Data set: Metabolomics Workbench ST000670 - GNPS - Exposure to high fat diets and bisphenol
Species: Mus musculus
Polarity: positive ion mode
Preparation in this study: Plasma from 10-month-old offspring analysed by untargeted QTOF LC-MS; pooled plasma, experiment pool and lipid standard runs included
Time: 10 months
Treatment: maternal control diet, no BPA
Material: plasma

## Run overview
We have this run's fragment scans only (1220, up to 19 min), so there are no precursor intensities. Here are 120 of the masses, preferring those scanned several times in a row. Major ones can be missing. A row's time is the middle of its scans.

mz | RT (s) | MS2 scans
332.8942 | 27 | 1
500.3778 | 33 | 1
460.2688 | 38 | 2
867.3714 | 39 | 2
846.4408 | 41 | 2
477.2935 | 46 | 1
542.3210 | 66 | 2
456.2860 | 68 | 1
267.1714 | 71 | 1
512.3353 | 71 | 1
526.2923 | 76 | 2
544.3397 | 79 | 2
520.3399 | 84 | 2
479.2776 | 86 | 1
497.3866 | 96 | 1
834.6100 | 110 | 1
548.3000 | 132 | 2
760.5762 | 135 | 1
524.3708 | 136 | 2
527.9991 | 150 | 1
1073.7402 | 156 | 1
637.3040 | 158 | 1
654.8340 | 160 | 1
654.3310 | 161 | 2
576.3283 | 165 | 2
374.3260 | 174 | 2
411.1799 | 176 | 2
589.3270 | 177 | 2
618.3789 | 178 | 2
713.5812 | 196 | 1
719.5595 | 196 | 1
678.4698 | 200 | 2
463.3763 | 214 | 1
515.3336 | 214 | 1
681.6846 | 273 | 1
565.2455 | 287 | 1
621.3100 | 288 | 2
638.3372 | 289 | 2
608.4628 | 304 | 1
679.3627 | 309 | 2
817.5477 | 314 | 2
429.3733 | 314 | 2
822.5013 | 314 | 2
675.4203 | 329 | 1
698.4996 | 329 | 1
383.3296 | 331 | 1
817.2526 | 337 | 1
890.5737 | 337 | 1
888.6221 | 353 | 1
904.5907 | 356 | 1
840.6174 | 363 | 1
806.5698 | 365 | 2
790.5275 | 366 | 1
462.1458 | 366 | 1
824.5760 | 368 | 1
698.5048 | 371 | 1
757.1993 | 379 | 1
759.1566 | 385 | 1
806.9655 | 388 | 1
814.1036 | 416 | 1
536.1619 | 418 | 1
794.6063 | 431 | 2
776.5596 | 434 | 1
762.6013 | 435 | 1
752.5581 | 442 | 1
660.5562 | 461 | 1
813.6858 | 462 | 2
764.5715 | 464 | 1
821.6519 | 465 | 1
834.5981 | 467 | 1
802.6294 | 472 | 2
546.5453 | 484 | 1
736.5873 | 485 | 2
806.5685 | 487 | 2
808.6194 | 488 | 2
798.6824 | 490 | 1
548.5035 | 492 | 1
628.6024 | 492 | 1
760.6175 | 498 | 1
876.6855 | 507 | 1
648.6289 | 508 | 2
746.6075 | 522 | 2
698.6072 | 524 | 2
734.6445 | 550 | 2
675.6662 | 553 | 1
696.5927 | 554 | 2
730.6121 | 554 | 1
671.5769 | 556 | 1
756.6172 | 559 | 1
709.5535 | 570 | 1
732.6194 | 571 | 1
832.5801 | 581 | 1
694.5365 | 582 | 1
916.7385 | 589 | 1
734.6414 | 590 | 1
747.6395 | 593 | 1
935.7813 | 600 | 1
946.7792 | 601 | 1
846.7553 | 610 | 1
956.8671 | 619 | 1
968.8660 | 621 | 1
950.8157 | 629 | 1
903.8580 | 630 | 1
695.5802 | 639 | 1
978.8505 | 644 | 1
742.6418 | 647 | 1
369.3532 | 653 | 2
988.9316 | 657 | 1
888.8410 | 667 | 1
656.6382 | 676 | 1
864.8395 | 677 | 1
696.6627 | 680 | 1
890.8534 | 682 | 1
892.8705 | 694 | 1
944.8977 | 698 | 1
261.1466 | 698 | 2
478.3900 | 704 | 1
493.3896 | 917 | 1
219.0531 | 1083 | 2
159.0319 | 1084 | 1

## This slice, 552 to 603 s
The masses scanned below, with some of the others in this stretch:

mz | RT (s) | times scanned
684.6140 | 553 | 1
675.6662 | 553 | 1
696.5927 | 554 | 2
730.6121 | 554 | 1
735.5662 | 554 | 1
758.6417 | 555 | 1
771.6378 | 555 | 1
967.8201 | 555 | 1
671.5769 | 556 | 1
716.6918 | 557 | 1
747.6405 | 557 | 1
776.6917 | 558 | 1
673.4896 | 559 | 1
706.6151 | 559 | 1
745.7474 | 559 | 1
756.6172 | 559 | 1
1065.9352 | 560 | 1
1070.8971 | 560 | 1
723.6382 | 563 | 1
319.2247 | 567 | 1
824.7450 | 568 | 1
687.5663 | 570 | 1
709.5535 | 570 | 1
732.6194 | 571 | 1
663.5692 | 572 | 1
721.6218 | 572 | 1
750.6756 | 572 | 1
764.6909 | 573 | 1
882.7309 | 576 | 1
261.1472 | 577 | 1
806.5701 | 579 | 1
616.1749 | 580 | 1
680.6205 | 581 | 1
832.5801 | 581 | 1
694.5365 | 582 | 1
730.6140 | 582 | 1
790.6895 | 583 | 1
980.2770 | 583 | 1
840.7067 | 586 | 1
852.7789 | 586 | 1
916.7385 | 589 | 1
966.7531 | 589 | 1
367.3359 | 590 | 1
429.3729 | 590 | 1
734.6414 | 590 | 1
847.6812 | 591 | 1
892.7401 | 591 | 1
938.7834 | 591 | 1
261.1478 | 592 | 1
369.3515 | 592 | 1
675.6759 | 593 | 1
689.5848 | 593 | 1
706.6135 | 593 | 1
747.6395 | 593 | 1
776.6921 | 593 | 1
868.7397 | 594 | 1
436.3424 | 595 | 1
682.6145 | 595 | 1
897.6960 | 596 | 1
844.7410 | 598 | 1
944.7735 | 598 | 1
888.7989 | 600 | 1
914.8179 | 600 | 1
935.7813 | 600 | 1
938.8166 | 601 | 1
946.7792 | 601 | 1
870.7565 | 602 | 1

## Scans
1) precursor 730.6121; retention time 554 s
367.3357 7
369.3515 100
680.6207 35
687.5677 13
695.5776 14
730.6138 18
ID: Precursor loses H2O + NH3 to 695.5776. Probably CE 22:6;O, C49H76O3, as [M+NH4]+.

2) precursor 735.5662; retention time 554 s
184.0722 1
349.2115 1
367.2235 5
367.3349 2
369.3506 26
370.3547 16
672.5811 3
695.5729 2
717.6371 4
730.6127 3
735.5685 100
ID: Comes out with scan 1, and together they fit one molecule, C49H76O3, as [M+NH4]+ there and [M+Na]+ here. A weak lead: CE 22:6;O, C49H76O3, [M+Na]+.

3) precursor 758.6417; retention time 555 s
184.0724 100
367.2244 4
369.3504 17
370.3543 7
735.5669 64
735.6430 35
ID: A weak lead: CerP 44:1;O2, C44H88NO6P, [M+H]+.

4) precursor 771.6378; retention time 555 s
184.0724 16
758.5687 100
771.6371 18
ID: Best ion formula, uncertain: C44H88N2O6P+. Some main peaks are unassigned, so the spectrum may be mixed.

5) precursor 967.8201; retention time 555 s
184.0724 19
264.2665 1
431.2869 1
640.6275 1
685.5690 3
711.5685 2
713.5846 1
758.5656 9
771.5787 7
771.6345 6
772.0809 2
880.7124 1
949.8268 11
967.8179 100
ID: Best ion formula, uncertain: C57H112N2O7P+.

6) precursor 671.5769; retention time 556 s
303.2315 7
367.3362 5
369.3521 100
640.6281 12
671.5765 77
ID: Probably CE 20:5, C47H74O2, as [M+H]+.

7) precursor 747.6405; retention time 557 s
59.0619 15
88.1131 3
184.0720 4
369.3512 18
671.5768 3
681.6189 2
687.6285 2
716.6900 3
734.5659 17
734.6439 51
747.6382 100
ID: Composition C49H83N2O3+; not identified further. Another ion of the same compound would help confirm this.

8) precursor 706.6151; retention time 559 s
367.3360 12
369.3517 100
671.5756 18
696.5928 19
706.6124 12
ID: Lipid CE 20:4;O (C47H76O3, [M+NH4]+); chains and positions are not fixed.

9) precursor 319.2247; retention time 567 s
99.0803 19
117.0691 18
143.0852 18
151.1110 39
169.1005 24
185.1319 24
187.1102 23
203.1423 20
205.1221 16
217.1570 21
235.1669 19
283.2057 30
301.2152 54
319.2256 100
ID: Precursor loses H2O to 301.2152. Best ion formula, uncertain: C20H31O3+.

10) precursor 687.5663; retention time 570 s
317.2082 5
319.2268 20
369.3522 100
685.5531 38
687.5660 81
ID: Formula candidates: C42H75N2O5+, score 0.15.

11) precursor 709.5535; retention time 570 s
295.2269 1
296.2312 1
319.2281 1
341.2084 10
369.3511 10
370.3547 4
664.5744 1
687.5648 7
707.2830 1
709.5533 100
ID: A weak lead: CE 20:5;O, C47H74O3, [M+Na]+. Another ion of the same compound would help confirm this.

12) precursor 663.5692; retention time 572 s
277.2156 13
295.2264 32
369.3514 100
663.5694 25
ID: Ion C45H75O3+, likely [M+H]+ of C45H74O3; structure open.
Ranked candidates for C45H74O3 [M+H]+:
- 0.14 CCCCCc1oc(CCCCCCC(=O)OC2CCC3(C)C(=CCC4C3CCC3(C)C(C(C)CCCC(C)C)CCC43)C2)c(C)c1C
- 0.86 something else

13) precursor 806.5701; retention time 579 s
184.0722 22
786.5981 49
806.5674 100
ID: Best ion formula, uncertain: C46H81NO8P+. This scan alone may not settle the call.

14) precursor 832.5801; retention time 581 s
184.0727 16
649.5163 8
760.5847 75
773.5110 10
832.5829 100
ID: Probably PC 38:4, C46H84NO8P, as [M+Na]+.

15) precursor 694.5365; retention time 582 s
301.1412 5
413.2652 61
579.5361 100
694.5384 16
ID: Composition C37H77NO8P+; not identified further.

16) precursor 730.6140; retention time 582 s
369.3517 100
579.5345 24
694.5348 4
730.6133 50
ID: Composition C49H80NO3+; not identified further.

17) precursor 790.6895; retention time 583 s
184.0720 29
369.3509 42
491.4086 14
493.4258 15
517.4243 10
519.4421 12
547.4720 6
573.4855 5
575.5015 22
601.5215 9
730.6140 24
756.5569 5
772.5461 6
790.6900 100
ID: triacylglycerol; TG 46:3; C49H88O6; [M+NH4]+.

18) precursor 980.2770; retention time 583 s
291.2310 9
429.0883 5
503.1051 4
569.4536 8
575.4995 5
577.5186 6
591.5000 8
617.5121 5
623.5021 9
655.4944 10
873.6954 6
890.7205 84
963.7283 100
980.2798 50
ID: Likely siloxane background ion. This scan alone may not settle the call.

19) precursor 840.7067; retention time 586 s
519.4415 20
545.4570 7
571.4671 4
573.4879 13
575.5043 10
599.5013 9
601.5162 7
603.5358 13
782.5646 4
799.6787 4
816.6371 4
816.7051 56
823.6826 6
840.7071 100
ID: Best ion formula, uncertain: C53H94NO6+.

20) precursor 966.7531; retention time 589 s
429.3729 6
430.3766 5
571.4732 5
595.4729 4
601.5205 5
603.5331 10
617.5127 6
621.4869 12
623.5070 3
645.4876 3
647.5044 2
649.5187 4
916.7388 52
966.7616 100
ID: Best ion formula, uncertain: C63H100NO6+.

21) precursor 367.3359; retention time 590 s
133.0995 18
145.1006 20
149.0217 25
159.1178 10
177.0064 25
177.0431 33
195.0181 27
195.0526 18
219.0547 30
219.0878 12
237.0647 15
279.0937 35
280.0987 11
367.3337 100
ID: Best ion formula, uncertain: C27H43+. This scan alone may not settle the call. Some main peaks are unassigned, so the spectrum may be mixed.

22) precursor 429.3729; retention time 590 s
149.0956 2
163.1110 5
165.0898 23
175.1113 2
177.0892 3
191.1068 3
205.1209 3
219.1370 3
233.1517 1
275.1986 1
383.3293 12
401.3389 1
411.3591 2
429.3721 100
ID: Precursor loses C2H6O to 383.3293. Composition C29H49O2+; not identified further. This scan alone may not settle the call.

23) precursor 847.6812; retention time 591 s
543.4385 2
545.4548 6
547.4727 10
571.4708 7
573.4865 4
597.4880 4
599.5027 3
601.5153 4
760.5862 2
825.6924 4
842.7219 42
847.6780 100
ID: Best ion formula, uncertain: C53H92NaO6+.

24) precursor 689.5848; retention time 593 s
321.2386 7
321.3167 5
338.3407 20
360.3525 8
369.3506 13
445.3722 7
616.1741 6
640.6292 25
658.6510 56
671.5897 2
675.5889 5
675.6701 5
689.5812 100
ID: Likely inorganic or metal-containing ion.

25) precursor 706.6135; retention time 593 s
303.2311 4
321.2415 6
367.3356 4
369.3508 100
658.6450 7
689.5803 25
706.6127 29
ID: Lipid CE 20:4;O (C47H76O3, [M+NH4]+); chains and positions are not fixed.

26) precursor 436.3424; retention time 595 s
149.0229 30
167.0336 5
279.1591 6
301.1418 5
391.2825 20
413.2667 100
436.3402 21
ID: Precursor loses C2H7N to 391.2825. Composition C26H46NO4+; not identified further. This scan alone may not settle the call. Some main peaks are unassigned, so the spectrum may be mixed.

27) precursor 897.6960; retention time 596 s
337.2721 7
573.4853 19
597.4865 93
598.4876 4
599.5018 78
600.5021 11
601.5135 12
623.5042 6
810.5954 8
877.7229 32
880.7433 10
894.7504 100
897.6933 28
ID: Best ion formula, uncertain: C57H94NaO6+. Likely class: Glycerolipids.

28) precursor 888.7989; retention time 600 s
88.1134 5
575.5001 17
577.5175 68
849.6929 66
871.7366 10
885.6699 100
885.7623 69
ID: Composition C56H106NO6+; not identified further. Some main peaks are unassigned, so the spectrum may be mixed.

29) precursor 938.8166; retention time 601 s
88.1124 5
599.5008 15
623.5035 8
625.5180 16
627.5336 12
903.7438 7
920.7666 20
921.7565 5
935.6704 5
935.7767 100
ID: Composition C60H108NO6+; not identified further.

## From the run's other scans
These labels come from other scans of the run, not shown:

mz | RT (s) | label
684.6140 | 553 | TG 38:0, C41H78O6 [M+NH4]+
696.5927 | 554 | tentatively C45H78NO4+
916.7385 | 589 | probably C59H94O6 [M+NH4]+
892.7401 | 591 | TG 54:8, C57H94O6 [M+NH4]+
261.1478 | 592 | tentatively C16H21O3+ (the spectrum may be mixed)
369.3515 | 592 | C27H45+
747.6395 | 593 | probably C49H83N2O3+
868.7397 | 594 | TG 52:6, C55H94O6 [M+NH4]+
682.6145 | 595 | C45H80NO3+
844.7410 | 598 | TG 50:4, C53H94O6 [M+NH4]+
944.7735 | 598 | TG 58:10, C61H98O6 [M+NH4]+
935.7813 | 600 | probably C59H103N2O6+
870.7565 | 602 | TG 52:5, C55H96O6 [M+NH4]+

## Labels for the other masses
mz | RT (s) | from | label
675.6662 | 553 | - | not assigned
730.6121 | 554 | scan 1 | likely CE 22:6;O, C49H76O3 [M+NH4]+
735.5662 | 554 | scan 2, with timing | probably [M+Na]+ of the molecule that gives 730.6121 (likely CE 22:6;O)
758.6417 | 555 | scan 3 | tentatively CerP 44:1;O2, C44H88NO6P [M+H]+
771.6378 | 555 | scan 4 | tentatively C44H88N2O6P+ (the spectrum may be mixed)
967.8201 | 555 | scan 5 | tentatively C57H112N2O7P+
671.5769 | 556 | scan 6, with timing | likely CE 20:5, C47H74O2 [M+H]+, though it may just be [M+H-H2O]+ of the molecule that gives 706.6151 (CE 20:4;O)
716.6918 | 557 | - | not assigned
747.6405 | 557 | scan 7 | probably C49H83N2O3+
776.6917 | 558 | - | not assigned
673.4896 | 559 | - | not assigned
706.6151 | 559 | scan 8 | CE 20:4;O, C47H76O3 [M+NH4]+
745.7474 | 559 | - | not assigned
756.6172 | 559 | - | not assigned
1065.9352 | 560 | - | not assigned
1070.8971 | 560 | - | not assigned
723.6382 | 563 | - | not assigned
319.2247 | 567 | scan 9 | tentatively C20H31O3+
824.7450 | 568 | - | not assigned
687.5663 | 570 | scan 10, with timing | probably [M+H]+ of the molecule that gives 709.5535 (tentatively CE 20:5;O)
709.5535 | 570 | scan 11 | tentatively CE 20:5;O, C47H74O3 [M+Na]+
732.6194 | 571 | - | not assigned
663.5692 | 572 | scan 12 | probably C45H74O3 [M+H]+
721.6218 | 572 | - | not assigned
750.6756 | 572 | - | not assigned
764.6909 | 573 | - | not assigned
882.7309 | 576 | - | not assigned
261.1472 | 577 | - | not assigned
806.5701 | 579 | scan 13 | tentatively C46H81NO8P+
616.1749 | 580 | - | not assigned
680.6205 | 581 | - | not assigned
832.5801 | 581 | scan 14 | likely PC 38:4, C46H84NO8P [M+Na]+
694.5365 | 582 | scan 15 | probably C37H77NO8P+
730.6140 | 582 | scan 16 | C49H80NO3+
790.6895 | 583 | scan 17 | TG 46:3, C49H88O6 [M+NH4]+
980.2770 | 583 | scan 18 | probably a siloxane background ion
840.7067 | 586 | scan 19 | tentatively C53H94NO6+
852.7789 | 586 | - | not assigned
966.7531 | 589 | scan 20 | tentatively C63H100NO6+
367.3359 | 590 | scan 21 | tentatively C27H43+ (the spectrum may be mixed)
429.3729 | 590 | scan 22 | probably C29H49O2+
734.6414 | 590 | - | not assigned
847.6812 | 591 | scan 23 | tentatively C53H92NaO6+
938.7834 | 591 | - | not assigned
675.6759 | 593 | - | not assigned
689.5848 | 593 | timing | probably [M+H]+ of the molecule that gives 706.6135 (CE 20:4;O)
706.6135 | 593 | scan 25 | CE 20:4;O, C47H76O3 [M+NH4]+
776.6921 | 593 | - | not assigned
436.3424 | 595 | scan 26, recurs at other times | probably C26H46NO4+ (the spectrum may be mixed) (perhaps background, or a peak's tail)
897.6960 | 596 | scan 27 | tentatively C57H94NaO6+
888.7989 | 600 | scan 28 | probably C56H106NO6+ (the spectrum may be mixed)
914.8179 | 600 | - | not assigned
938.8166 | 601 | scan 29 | probably C60H108NO6+
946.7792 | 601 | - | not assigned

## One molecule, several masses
- At 554 s, 2 masses probably come from one molecule, likely CE 22:6;O (C49H76O3): 730.6121 [M+NH4]+ and 735.5662 [M+Na]+.
- At 570 s, 2 masses probably come from one molecule, tentatively CE 20:5;O (C47H74O3): 709.5535 [M+Na]+ and 687.5663 [M+H]+.
- At 593 s, 2 masses probably come from one molecule, CE 20:4;O (C47H76O3): 706.6135 [M+NH4]+ and 689.5848 [M+H]+.